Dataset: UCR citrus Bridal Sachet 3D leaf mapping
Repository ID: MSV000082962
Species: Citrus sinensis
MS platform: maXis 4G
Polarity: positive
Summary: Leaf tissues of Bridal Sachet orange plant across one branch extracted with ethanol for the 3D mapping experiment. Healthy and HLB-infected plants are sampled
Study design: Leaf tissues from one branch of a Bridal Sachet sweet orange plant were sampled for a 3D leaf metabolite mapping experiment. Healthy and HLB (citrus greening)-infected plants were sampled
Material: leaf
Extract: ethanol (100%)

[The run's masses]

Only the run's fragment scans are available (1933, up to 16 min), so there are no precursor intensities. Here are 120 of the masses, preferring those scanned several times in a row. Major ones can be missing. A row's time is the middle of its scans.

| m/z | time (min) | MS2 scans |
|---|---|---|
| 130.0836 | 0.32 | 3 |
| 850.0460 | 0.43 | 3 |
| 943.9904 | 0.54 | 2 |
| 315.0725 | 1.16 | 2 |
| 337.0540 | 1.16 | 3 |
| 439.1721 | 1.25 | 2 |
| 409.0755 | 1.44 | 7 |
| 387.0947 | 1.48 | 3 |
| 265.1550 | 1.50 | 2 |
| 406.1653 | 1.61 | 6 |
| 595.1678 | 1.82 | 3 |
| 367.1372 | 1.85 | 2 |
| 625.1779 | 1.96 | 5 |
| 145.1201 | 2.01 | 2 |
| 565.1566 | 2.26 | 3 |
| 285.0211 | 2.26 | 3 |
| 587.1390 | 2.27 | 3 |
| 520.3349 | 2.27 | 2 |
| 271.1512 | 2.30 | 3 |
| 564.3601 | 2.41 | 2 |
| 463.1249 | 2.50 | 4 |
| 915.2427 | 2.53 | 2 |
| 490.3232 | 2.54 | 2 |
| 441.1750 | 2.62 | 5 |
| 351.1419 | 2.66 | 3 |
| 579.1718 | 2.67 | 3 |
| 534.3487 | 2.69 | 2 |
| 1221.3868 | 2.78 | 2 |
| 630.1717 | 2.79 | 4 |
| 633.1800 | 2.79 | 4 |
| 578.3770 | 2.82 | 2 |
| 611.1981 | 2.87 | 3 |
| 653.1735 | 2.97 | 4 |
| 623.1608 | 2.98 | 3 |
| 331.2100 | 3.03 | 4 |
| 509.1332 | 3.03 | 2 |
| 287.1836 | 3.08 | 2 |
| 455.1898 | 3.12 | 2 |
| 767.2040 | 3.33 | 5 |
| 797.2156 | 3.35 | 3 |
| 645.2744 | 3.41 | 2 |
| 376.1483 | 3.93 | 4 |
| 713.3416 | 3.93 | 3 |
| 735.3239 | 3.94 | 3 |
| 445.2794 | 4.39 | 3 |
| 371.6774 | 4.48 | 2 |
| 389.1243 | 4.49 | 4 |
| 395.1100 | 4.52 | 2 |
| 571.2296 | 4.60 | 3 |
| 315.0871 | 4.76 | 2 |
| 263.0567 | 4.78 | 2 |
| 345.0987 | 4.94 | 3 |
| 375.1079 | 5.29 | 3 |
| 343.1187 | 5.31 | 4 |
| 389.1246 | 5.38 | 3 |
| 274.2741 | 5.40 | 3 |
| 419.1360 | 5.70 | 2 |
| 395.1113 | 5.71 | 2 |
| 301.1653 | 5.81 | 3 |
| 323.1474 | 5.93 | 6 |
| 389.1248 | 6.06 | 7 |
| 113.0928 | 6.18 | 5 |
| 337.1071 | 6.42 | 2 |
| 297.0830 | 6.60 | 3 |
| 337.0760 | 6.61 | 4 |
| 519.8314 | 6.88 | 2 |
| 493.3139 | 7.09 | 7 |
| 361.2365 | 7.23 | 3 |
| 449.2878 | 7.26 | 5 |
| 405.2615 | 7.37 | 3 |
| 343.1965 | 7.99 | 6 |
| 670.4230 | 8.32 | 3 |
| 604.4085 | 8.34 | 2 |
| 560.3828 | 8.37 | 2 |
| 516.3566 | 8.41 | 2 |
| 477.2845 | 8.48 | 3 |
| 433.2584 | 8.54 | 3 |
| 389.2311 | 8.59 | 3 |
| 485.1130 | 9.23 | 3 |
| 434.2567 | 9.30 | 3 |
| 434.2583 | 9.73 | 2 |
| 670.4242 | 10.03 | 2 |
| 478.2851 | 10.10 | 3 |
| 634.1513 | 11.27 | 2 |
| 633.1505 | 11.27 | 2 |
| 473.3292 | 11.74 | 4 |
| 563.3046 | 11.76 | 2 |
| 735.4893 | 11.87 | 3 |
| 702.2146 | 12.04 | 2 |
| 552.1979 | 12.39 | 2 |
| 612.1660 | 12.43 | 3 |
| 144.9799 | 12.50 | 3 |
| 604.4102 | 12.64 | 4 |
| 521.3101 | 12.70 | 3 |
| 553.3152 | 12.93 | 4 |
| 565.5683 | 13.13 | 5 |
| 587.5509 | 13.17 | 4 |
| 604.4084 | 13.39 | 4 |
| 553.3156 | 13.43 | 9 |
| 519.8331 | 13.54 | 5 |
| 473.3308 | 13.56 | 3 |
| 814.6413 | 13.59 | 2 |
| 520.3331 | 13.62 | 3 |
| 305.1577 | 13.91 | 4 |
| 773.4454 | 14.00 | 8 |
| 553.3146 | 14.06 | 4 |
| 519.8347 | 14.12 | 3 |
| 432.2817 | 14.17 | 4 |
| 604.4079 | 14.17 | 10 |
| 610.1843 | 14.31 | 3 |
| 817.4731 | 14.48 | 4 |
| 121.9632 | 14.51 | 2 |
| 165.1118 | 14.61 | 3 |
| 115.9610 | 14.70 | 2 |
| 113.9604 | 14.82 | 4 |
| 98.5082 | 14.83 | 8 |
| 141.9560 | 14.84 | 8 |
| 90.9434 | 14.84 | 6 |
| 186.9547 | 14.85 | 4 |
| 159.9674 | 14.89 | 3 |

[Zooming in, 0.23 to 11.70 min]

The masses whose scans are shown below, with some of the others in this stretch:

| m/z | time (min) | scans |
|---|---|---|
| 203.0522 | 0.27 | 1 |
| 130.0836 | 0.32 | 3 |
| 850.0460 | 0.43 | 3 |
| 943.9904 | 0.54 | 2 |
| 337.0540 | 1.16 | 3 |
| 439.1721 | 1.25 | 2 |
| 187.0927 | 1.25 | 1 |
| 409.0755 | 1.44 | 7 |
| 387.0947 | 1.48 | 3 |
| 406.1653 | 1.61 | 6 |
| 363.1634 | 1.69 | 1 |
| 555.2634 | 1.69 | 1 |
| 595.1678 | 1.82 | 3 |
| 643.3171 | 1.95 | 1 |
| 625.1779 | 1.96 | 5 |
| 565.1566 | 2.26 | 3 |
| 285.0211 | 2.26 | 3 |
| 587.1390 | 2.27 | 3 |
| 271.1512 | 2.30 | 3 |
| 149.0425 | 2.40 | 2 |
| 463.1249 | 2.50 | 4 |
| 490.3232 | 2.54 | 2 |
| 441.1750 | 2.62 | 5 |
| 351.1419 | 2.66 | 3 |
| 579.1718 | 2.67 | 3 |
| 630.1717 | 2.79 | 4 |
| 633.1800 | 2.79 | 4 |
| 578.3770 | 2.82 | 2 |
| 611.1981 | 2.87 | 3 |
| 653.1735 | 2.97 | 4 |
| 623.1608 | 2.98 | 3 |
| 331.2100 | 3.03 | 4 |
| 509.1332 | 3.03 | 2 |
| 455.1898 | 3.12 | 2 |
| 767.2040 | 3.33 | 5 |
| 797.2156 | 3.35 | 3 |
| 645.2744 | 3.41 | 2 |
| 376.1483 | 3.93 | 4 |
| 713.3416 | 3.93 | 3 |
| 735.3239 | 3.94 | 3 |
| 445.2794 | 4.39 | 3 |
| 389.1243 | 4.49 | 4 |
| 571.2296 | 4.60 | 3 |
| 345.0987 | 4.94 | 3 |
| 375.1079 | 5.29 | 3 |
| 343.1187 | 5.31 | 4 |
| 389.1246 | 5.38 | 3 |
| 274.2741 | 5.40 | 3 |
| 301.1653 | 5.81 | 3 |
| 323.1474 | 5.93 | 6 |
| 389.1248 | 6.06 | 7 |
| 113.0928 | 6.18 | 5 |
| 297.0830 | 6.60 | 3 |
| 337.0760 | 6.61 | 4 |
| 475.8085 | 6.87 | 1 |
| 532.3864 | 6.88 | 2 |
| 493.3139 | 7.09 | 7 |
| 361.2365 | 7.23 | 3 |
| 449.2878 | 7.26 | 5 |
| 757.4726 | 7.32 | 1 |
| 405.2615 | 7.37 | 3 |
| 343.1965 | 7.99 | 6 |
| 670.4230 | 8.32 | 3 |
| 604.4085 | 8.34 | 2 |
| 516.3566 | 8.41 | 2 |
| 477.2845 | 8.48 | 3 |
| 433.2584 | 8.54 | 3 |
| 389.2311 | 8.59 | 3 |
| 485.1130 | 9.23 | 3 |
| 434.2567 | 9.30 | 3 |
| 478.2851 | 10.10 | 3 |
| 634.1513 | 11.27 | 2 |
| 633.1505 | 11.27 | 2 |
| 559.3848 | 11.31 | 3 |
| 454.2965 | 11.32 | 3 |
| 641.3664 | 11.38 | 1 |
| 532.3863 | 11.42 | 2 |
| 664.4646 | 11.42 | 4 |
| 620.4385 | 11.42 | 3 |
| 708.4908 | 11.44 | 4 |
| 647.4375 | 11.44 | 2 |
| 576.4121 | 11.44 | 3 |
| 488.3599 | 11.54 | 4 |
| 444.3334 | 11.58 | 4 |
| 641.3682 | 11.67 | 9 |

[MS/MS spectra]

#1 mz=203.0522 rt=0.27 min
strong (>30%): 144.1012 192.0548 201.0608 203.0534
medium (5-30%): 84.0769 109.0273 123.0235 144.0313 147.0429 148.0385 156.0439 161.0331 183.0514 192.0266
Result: Best ion formula, uncertain: C6H12NaO6+. Possibly formed in the source. Some main peaks are unassigned, so the spectrum may be mixed.

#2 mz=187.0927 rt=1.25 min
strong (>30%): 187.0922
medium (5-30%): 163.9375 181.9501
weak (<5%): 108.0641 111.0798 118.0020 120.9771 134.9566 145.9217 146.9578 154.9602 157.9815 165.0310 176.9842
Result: Small ions: 108.0641 C3H10NO3+. No confident formula. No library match.

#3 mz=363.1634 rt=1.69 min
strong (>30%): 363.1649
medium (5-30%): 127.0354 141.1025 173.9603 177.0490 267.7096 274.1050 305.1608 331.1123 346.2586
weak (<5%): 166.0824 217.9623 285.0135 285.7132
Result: Best ion formula, uncertain: C15H24N4NaO5+. This ion alone may not settle the call.

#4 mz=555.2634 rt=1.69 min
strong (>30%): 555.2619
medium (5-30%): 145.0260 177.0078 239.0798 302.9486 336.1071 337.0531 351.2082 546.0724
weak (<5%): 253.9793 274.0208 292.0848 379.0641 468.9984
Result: The ion is C22H44NaO14+. This ion alone may not settle the call.

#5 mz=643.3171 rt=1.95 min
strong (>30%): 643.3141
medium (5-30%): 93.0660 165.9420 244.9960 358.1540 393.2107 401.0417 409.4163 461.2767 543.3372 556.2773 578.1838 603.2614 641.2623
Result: The ion is C26H52NaO16+. This ion alone may not settle the call.

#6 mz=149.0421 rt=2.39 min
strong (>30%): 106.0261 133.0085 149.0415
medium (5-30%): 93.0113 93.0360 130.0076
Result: Best ion formula, uncertain: C4H6N4NaO+. This scan alone may not settle the call.

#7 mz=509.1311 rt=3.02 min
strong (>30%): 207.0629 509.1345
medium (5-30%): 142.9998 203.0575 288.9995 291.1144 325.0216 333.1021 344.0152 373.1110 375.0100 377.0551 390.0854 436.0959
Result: Candidate ion formulas, none certain: C22H26N2O10P+ 0.09. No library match.

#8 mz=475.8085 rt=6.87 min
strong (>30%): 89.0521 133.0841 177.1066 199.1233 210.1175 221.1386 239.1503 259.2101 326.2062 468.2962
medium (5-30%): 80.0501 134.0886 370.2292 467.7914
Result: Small ions: 80.0501 C5H6N+. No confident formula. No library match.

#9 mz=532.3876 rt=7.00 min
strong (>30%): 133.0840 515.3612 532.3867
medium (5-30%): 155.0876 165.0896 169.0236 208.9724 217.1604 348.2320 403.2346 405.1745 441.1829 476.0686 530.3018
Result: Best ion formula, uncertain: C28H54NO8+. This scan alone may not settle the call. Some main peaks are unassigned, so the spectrum may be mixed.

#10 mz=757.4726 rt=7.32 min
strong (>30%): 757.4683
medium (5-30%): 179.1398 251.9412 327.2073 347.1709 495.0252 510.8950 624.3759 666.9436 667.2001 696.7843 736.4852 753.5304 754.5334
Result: Best ion formula, uncertain: C38H70NaO13+. This ion alone may not settle the call.

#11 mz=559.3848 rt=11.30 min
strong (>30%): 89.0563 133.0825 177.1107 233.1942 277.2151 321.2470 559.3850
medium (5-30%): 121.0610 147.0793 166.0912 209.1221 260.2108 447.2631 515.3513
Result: The ion is C30H55O9+. This ion alone may not settle the call.

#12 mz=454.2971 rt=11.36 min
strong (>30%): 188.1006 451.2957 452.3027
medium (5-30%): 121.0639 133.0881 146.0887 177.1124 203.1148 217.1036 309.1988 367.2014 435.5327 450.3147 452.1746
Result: No confident formula. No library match.

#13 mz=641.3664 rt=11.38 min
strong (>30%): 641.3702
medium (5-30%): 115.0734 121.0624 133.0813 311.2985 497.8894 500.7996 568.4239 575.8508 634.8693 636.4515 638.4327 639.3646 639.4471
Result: The ion is C32H58KO10+. This ion alone may not settle the call.

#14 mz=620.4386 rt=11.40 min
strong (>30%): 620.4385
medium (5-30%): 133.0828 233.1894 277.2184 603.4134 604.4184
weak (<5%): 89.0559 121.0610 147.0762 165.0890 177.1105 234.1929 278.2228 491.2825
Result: Tentatively Igepal CA, CC(C)(C)CC(C)(C)c1ccc(OCCOCCOCCOCCOCCOCCOCCOCCOCCO)cc1 (C32H58O10, [M+NH4]+). Estimated probability 0.59. Likely class: Benzene and substituted derivatives.
Ranked candidates for C32H58O10 [M+NH4]+: Igepal CA, CC(C)(C)CC(C)(C)c1ccc(OCCOCCOCCOCCOCCOCCOCCOCCOCCO)cc1, p=59%; CCCCCCCCc1ccc(OCCOCCOCCOCCOCCOCCOCCOCCOCCO)cc1, p=13%; not listed, p=28%
Peaks: m/z 165.0890 C10H13O2+; m/z 177.1105 C8H17O4+; m/z 233.1894 C16H25O+; m/z 491.2825 C24H43O10+; m/z 603.4134 C32H59O10+ (loss of NH3); m/z 620.4385 C32H62NO10+ precursor

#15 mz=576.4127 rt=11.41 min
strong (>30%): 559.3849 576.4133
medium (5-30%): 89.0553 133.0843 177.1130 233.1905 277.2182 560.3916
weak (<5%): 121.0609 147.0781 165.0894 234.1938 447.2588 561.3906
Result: [M+NH4]+ of C30H54O9, probably Anapoe-X-114, CC(C)(C)CC(C)(C)c1ccc(OCCOCCOCCOCCOCCOCCOCCOCCO)cc1. Estimated probability 0.74.
Ranked candidates for C30H54O9 [M+NH4]+: Anapoe-X-114, CC(C)(C)CC(C)(C)c1ccc(OCCOCCOCCOCCOCCOCCOCCOCCO)cc1, p=74%; CCCCCCCCc1ccc(OCCOCCOCCOCCOCCOCCOCCOCCO)cc1, p=4%; not listed, p=22%
Peaks: m/z 165.0894 C10H13O2+; m/z 177.1130 C8H17O4+; m/z 233.1905 C16H25O+; m/z 447.2588 C22H39O9+; m/z 559.3849 C30H55O9+ (loss of NH3); m/z 576.4133 C30H58NO9+ precursor

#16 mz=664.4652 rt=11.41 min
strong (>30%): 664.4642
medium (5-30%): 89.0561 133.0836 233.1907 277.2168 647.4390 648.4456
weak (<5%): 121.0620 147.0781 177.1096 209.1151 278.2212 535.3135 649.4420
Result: Tentatively Oxtoxynol-10, CC(C)(C)CC(C)(C)c1ccc(OCCOCCOCCOCCOCCOCCOCCOCCOCCOCCO)cc1 (C34H62O11, [M+NH4]+). Estimated probability 0.59.
Ranked candidates for C34H62O11 [M+NH4]+: Oxtoxynol-10, CC(C)(C)CC(C)(C)c1ccc(OCCOCCOCCOCCOCCOCCOCCOCCOCCOCCO)cc1, p=59%; CCCCCCCCc1ccc(OCCOCCOCCOCCOCCOCCOCCOCCOCCOCCO)cc1, p=10%; CCCCCC(C)(C)c1ccc(OCCOCCOCCOCCOCCOCCOCCOCCOCCOCCO)cc1, p=4%; not listed, p=27%
Peaks: m/z 209.1151 C12H17O3+; m/z 233.1907 C16H25O+; m/z 277.2168 C18H29O2+; m/z 535.3135 C26H47O11+; m/z 647.4390 C34H63O11+ (loss of NH3); m/z 664.4642 C34H66NO11+ precursor

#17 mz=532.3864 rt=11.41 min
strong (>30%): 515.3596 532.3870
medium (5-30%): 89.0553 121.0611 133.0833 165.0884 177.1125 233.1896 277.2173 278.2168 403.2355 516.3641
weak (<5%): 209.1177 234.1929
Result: [M+NH4]+ of C28H50O8, probably CC(C)(C)CC(C)(C)c1ccc(OCCOCCOCCOCCOCCOCCOCCO)cc1. Estimated probability 0.76.
Ranked candidates for C28H50O8 [M+NH4]+: CC(C)(C)CC(C)(C)c1ccc(OCCOCCOCCOCCOCCOCCOCCO)cc1, p=76%; CCCCCC(C)(C)c1ccc(OCCOCCOCCOCCOCCOCCOCCO)cc1, p=4%; not listed, p=20%
Peaks: m/z 209.1177 C12H17O3+; m/z 233.1896 C16H25O+; m/z 277.2173 C18H29O2+; m/z 515.3596 C28H51O8+ (loss of NH3); m/z 532.3870 C28H54NO8+ precursor

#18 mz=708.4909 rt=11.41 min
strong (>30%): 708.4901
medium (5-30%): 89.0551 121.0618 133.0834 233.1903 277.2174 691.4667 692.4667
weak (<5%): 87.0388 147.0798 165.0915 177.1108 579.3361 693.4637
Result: Tentatively Octoxynol-11, CC(C)(C)CC(C)(C)c1ccc(OCCOCCOCCOCCOCCOCCOCCOCCOCCOCCOCCO)cc1 (C36H66O12, [M+NH4]+). Estimated probability 0.51.
Ranked candidates for C36H66O12 [M+NH4]+: Octoxynol-11, CC(C)(C)CC(C)(C)c1ccc(OCCOCCOCCOCCOCCOCCOCCOCCOCCOCCOCCO)cc1, p=51%; CCCCCCCCc1ccc(OCCOCCOCCOCCOCCOCCOCCOCCOCCOCCOCCO)cc1, p=11%; not listed, p=38%
Peaks: m/z 147.0798 C10H11O+; m/z 165.0915 C10H13O2+; m/z 177.1108 C8H17O4+; m/z 233.1903 C16H25O+; m/z 277.2174 C18H29O2+; m/z 579.3361 C28H51O12+; m/z 691.4667 C36H67O12+ (loss of NH3); m/z 708.4901 C36H70NO12+ precursor

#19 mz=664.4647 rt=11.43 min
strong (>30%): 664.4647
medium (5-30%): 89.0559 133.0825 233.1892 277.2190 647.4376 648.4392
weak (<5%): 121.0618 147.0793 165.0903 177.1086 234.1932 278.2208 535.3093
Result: Tentatively Oxtoxynol-10, CC(C)(C)CC(C)(C)c1ccc(OCCOCCOCCOCCOCCOCCOCCOCCOCCOCCO)cc1 (C34H62O11, [M+NH4]+). Estimated probability 0.59.
Ranked candidates for C34H62O11 [M+NH4]+: Oxtoxynol-10, CC(C)(C)CC(C)(C)c1ccc(OCCOCCOCCOCCOCCOCCOCCOCCOCCOCCO)cc1, p=59%; CCCCCCCCc1ccc(OCCOCCOCCOCCOCCOCCOCCOCCOCCOCCO)cc1, p=10%; CCCCCC(C)(C)c1ccc(OCCOCCOCCOCCOCCOCCOCCOCCOCCOCCO)cc1, p=4%; not listed, p=27%
Peaks: m/z 147.0793 C10H11O+; m/z 165.0903 C10H13O2+; m/z 233.1892 C16H25O+; m/z 535.3093 C26H47O11+; m/z 647.4376 C34H63O11+ (loss of NH3); m/z 664.4647 C34H66NO11+ precursor

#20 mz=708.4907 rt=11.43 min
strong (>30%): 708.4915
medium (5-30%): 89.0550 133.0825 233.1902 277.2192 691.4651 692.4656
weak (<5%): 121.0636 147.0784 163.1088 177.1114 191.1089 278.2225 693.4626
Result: Tentatively Octoxynol-11, CC(C)(C)CC(C)(C)c1ccc(OCCOCCOCCOCCOCCOCCOCCOCCOCCOCCOCCO)cc1 (C36H66O12, [M+NH4]+). Estimated probability 0.50.
Ranked candidates for C36H66O12 [M+NH4]+: Octoxynol-11, CC(C)(C)CC(C)(C)c1ccc(OCCOCCOCCOCCOCCOCCOCCOCCOCCOCCOCCO)cc1, p=50%; CCCCCCCCc1ccc(OCCOCCOCCOCCOCCOCCOCCOCCOCCOCCOCCO)cc1, p=11%; not listed, p=39%
Peaks: m/z 121.0636 C8H9O+; m/z 147.0784 C10H11O+; m/z 177.1114 C8H17O4+; m/z 233.1902 C16H25O+; m/z 691.4651 C36H67O12+ (loss of NH3); m/z 708.4915 C36H70NO12+ precursor

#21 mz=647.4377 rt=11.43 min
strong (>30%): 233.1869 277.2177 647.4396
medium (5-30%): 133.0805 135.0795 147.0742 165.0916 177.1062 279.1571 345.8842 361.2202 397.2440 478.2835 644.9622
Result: Best ion formula, uncertain: C34H63O11+.

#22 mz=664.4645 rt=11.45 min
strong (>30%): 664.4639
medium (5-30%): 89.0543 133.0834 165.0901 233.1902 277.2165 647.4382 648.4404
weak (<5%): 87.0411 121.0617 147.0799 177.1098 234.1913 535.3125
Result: Tentatively Oxtoxynol-10, CC(C)(C)CC(C)(C)c1ccc(OCCOCCOCCOCCOCCOCCOCCOCCOCCOCCO)cc1 (C34H62O11, [M+NH4]+). Estimated probability 0.59.
Ranked candidates for C34H62O11 [M+NH4]+: Oxtoxynol-10, CC(C)(C)CC(C)(C)c1ccc(OCCOCCOCCOCCOCCOCCOCCOCCOCCOCCO)cc1, p=59%; CCCCCCCCc1ccc(OCCOCCOCCOCCOCCOCCOCCOCCOCCOCCO)cc1, p=10%; CCCCCC(C)(C)c1ccc(OCCOCCOCCOCCOCCOCCOCCOCCOCCOCCO)cc1, p=4%; not listed, p=27%
Peaks: m/z 147.0799 C10H11O+; m/z 165.0901 C10H13O2+; m/z 177.1098 C8H17O4+; m/z 233.1902 C16H25O+; m/z 277.2165 C18H29O2+; m/z 535.3125 C26H47O11+; m/z 647.4382 C34H63O11+ (loss of NH3); m/z 664.4639 C34H66NO11+ precursor

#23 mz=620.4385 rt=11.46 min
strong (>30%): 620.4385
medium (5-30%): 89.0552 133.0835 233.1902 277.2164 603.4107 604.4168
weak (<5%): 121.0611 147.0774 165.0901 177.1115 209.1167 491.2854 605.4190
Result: Tentatively Igepal CA, CC(C)(C)CC(C)(C)c1ccc(OCCOCCOCCOCCOCCOCCOCCOCCOCCO)cc1 (C32H58O10, [M+NH4]+). Estimated probability 0.59.
Ranked candidates for C32H58O10 [M+NH4]+: Igepal CA, CC(C)(C)CC(C)(C)c1ccc(OCCOCCOCCOCCOCCOCCOCCOCCOCCO)cc1, p=59%; CCCCCCCCc1ccc(OCCOCCOCCOCCOCCOCCOCCOCCOCCO)cc1, p=13%; not listed, p=28%
Peaks: m/z 165.0901 C10H13O2+; m/z 177.1115 C8H17O4+; m/z 209.1167 C12H17O3+; m/z 233.1902 C16H25O+; m/z 277.2164 C18H29O2+; m/z 491.2854 C24H43O10+; m/z 603.4107 C32H59O10+ (loss of NH3); m/z 620.4385 C32H62NO10+ precursor

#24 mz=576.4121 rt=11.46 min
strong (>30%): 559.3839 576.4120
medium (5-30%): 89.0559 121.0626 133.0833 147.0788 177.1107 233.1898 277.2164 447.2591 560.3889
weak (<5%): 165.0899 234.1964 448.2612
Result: [M+NH4]+ of C30H54O9, probably Anapoe-X-114, CC(C)(C)CC(C)(C)c1ccc(OCCOCCOCCOCCOCCOCCOCCOCCO)cc1. Estimated probability 0.74.
Ranked candidates for C30H54O9 [M+NH4]+: Anapoe-X-114, CC(C)(C)CC(C)(C)c1ccc(OCCOCCOCCOCCOCCOCCOCCOCCO)cc1, p=74%; CCCCCCCCc1ccc(OCCOCCOCCOCCOCCOCCOCCOCCO)cc1, p=4%; not listed, p=22%
Peaks: m/z 147.0788 C10H11O+; m/z 165.0899 C10H13O2+; m/z 177.1107 C8H17O4+; m/z 233.1898 C16H25O+; m/z 277.2164 C18H29O2+; m/z 447.2591 C22H39O9+; m/z 559.3839 C30H55O9+ (loss of NH3); m/z 576.4120 C30H58NO9+ precursor

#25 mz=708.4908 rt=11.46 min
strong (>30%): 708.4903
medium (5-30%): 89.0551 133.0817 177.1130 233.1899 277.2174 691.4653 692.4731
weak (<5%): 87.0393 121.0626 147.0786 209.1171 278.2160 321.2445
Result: Tentatively Octoxynol-11, CC(C)(C)CC(C)(C)c1ccc(OCCOCCOCCOCCOCCOCCOCCOCCOCCOCCOCCO)cc1 (C36H66O12, [M+NH4]+). Estimated probability 0.51.
Ranked candidates for C36H66O12 [M+NH4]+: Octoxynol-11, CC(C)(C)CC(C)(C)c1ccc(OCCOCCOCCOCCOCCOCCOCCOCCOCCOCCOCCO)cc1, p=51%; CCCCCCCCc1ccc(OCCOCCOCCOCCOCCOCCOCCOCCOCCOCCOCCO)cc1, p=11%; not listed, p=38%
Peaks: m/z 147.0786 C10H11O+; m/z 177.1130 C8H17O4+; m/z 209.1171 C12H17O3+; m/z 233.1899 C16H25O+; m/z 277.2174 C18H29O2+; m/z 691.4653 C36H67O12+ (loss of NH3); m/z 708.4903 C36H70NO12+ precursor

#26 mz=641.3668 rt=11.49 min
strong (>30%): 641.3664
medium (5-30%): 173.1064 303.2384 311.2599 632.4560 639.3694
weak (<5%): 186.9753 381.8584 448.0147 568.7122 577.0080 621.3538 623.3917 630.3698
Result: The ion is C32H58KO10+. This ion alone may not settle the call.

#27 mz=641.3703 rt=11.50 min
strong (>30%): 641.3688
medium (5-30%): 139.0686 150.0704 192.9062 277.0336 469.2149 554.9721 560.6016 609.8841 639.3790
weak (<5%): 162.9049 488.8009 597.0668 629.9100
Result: The ion is C32H58KO10+. This ion alone may not settle the call.

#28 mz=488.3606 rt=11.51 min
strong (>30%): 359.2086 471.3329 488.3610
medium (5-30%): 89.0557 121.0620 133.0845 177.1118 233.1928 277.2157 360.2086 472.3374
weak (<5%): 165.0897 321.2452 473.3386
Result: [M+NH4]+ of C26H46O7, probably CC(C)(C)CC(C)(C)c1ccc(OCCOCCOCCOCCOCCOCCO)cc1. Estimated probability 0.76.
Ranked candidates for C26H46O7 [M+NH4]+: CC(C)(C)CC(C)(C)c1ccc(OCCOCCOCCOCCOCCOCCO)cc1, p=76%; not listed, p=24%
Peaks: m/z 165.0897 C10H13O2+; m/z 359.2086 C18H31O7+; m/z 471.3329 C26H47O7+ (loss of NH3); m/z 488.3610 C26H50NO7+ precursor

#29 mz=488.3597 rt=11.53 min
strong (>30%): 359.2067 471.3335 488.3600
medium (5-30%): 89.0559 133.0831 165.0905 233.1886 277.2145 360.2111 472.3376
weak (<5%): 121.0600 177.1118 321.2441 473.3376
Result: [M+NH4]+ of C26H46O7, probably CC(C)(C)CC(C)(C)c1ccc(OCCOCCOCCOCCOCCOCCO)cc1. Estimated probability 0.76. Likely class: Benzene and substituted derivatives.
Ranked candidates for C26H46O7 [M+NH4]+: CC(C)(C)CC(C)(C)c1ccc(OCCOCCOCCOCCOCCOCCO)cc1, p=76%; not listed, p=24%
Peaks: m/z 165.0905 C10H13O2+; m/z 233.1886 C16H25O+; m/z 359.2067 C18H31O7+; m/z 471.3335 C26H47O7+ (loss of NH3); m/z 488.3600 C26H50NO7+ precursor

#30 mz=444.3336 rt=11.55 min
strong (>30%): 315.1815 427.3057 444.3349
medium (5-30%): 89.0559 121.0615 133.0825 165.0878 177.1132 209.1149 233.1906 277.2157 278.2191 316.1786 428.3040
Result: [M+NH4]+ of C24H42O6, probably CC(C)(C)CC(C)(C)c1ccc(OCCOCCOCCOCCOCCO)cc1. This scan alone may not settle the call. Estimated probability 0.72.
Ranked candidates for C24H42O6 [M+NH4]+: CC(C)(C)CC(C)(C)c1ccc(OCCOCCOCCOCCOCCO)cc1, p=72%; not listed, p=28%
Peaks: m/z 209.1149 C12H17O3+; m/z 233.1906 C16H25O+; m/z 315.1815 C16H27O6+; m/z 427.3057 C24H43O6+ (loss of NH3); m/z 444.3349 C24H46NO6+ precursor

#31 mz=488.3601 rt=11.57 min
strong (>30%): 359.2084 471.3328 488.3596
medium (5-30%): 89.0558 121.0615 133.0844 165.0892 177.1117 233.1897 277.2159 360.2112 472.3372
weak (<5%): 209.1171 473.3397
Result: [M+NH4]+ of C26H46O7, probably CC(C)(C)CC(C)(C)c1ccc(OCCOCCOCCOCCOCCOCCO)cc1. Estimated probability 0.76. Likely class: Benzene and substituted derivatives.
Ranked candidates for C26H46O7 [M+NH4]+: CC(C)(C)CC(C)(C)c1ccc(OCCOCCOCCOCCOCCOCCO)cc1, p=76%; not listed, p=24%
Peaks: m/z 165.0892 C10H13O2+; m/z 233.1897 C16H25O+; m/z 359.2084 C18H31O7+; m/z 471.3328 C26H47O7+ (loss of NH3); m/z 488.3596 C26H50NO7+ precursor

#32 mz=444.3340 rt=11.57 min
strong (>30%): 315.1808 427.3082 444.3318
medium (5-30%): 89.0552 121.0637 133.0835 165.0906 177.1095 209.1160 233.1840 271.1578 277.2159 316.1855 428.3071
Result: The ion is C24H46NO6+. This scan alone may not settle the call.

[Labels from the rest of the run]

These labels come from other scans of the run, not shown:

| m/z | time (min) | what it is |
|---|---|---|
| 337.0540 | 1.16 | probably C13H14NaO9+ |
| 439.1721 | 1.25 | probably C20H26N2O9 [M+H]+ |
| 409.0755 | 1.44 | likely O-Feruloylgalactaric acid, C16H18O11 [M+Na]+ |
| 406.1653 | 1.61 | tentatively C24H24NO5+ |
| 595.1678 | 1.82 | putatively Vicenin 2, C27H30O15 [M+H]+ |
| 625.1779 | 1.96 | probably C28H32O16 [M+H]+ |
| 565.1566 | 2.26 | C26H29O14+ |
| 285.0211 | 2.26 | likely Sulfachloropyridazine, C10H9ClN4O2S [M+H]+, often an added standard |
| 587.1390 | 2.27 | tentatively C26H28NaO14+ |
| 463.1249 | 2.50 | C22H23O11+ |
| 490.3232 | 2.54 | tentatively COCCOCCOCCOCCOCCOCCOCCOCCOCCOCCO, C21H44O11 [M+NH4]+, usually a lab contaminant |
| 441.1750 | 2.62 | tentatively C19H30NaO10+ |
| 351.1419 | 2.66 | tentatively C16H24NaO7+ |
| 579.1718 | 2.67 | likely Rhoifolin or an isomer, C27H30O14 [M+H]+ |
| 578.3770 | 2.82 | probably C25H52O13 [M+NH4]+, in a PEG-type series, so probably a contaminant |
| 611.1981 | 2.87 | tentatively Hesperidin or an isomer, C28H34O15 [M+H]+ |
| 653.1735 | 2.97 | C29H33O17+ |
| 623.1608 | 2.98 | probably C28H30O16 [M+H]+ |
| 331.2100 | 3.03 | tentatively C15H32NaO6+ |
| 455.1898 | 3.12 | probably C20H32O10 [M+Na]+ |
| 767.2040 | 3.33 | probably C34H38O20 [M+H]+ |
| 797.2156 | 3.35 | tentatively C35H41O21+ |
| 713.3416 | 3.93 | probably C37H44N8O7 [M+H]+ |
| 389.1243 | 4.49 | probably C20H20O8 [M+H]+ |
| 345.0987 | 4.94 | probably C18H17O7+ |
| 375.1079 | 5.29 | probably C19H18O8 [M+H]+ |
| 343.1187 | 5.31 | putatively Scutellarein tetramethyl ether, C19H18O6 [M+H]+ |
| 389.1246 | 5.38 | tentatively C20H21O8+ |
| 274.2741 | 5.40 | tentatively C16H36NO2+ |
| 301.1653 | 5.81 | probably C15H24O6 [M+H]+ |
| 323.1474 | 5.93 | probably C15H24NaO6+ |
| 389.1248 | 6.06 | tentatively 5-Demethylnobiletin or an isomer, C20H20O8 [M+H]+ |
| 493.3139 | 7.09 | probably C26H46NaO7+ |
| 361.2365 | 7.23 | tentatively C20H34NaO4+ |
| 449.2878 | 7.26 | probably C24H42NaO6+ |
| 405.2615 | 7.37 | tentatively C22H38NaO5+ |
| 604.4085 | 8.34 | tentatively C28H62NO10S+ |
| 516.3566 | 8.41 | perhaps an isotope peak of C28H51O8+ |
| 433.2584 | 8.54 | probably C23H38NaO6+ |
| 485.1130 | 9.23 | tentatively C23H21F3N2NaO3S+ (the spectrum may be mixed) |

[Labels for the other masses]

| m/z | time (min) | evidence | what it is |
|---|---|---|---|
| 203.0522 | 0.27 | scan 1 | tentatively C6H12NaO6+ (the spectrum may be mixed) |
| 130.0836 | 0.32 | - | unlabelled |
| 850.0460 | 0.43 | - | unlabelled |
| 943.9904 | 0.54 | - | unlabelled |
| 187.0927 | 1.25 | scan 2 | unlabelled |
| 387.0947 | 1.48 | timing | probably [M+H]+ of the molecule that gives 409.0755 (likely O-Feruloylgalactaric acid) |
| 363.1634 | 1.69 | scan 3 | tentatively C15H24N4NaO5+ |
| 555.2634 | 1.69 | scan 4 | probably C22H44NaO14+ |
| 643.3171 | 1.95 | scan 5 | probably C26H52NaO16+ |
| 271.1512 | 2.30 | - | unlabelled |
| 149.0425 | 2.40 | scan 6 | tentatively C4H6N4NaO+ |
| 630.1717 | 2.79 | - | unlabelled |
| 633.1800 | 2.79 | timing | probably [M+Na]+ of the molecule that gives 611.1981 (tentatively Hesperidin or an isomer) |
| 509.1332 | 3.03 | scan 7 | unlabelled |
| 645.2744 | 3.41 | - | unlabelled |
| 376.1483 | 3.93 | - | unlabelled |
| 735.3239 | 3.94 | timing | probably [M+Na]+ of the molecule that gives 713.3416 (C37H44N8O7) |
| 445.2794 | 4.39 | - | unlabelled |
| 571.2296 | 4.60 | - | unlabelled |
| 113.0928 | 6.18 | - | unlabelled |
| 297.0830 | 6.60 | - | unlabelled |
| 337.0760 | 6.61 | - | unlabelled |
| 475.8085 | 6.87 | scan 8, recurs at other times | unlabelled (perhaps background, or a peak's tail) |
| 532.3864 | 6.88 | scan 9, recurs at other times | tentatively C28H54NO8+ (the spectrum may be mixed) (perhaps background, or a peak's tail) |
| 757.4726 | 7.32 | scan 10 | tentatively C38H70NaO13+ |
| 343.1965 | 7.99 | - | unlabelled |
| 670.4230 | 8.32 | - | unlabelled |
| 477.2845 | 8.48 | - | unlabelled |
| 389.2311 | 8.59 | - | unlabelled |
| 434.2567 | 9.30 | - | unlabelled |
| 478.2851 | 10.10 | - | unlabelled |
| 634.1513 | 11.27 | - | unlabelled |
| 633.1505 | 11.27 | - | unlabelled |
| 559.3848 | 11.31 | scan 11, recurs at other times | probably C30H55O9+ (perhaps background, or a peak's tail) |
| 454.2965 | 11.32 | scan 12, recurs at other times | unlabelled (perhaps background, or a peak's tail) |
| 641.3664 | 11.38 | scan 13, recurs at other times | probably C32H58KO10+ (perhaps background, or a peak's tail) |
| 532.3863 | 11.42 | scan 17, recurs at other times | likely CC(C)(C)CC(C)(C)c1ccc(OCCOCCOCCOCCOCCOCCOCCO)cc1, C28H50O8 [M+NH4]+, usually a lab contaminant (perhaps background, or a peak's tail) |
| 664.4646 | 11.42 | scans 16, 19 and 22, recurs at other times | tentatively Oxtoxynol-10, C34H62O11 [M+NH4]+, usually a lab contaminant (perhaps background, or a peak's tail) |
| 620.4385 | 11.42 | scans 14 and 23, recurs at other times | tentatively Igepal CA, C32H58O10 [M+NH4]+, usually a lab contaminant (perhaps background, or a peak's tail) |
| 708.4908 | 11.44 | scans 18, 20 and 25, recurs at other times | tentatively Octoxynol-11, C36H66O12 [M+NH4]+, usually a lab contaminant (perhaps background, or a peak's tail) |
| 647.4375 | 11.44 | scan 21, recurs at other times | tentatively C34H63O11+ (perhaps background, or a peak's tail) |
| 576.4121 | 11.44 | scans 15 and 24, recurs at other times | likely Anapoe-X-114, C30H54O9 [M+NH4]+, usually a lab contaminant (perhaps background, or a peak's tail) |
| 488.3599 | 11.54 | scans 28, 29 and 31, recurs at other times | likely CC(C)(C)CC(C)(C)c1ccc(OCCOCCOCCOCCOCCOCCO)cc1, C26H46O7 [M+NH4]+, usually a lab contaminant (perhaps background, or a peak's tail) |
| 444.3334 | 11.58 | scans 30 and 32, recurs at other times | likely CC(C)(C)CC(C)(C)c1ccc(OCCOCCOCCOCCOCCO)cc1, C24H42O6 [M+NH4]+, usually a lab contaminant (perhaps background, or a peak's tail) |
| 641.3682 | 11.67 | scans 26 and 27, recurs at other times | probably C32H58KO10+ (perhaps background, or a peak's tail) |

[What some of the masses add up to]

- At 1.44 min, 2 masses probably come from one molecule, likely O-Feruloylgalactaric acid (C16H18O11): 409.0755 [M+Na]+ and 387.0947 [M+H]+.
- At 2.87 min, 2 masses probably come from one molecule, tentatively Hesperidin or an isomer (C28H34O15): 611.1981 [M+H]+ and 633.1800 [M+Na]+.
- At 3.93 min, 2 masses probably come from one molecule, C37H44N8O7: 713.3416 [M+H]+ and 735.3239 [M+Na]+.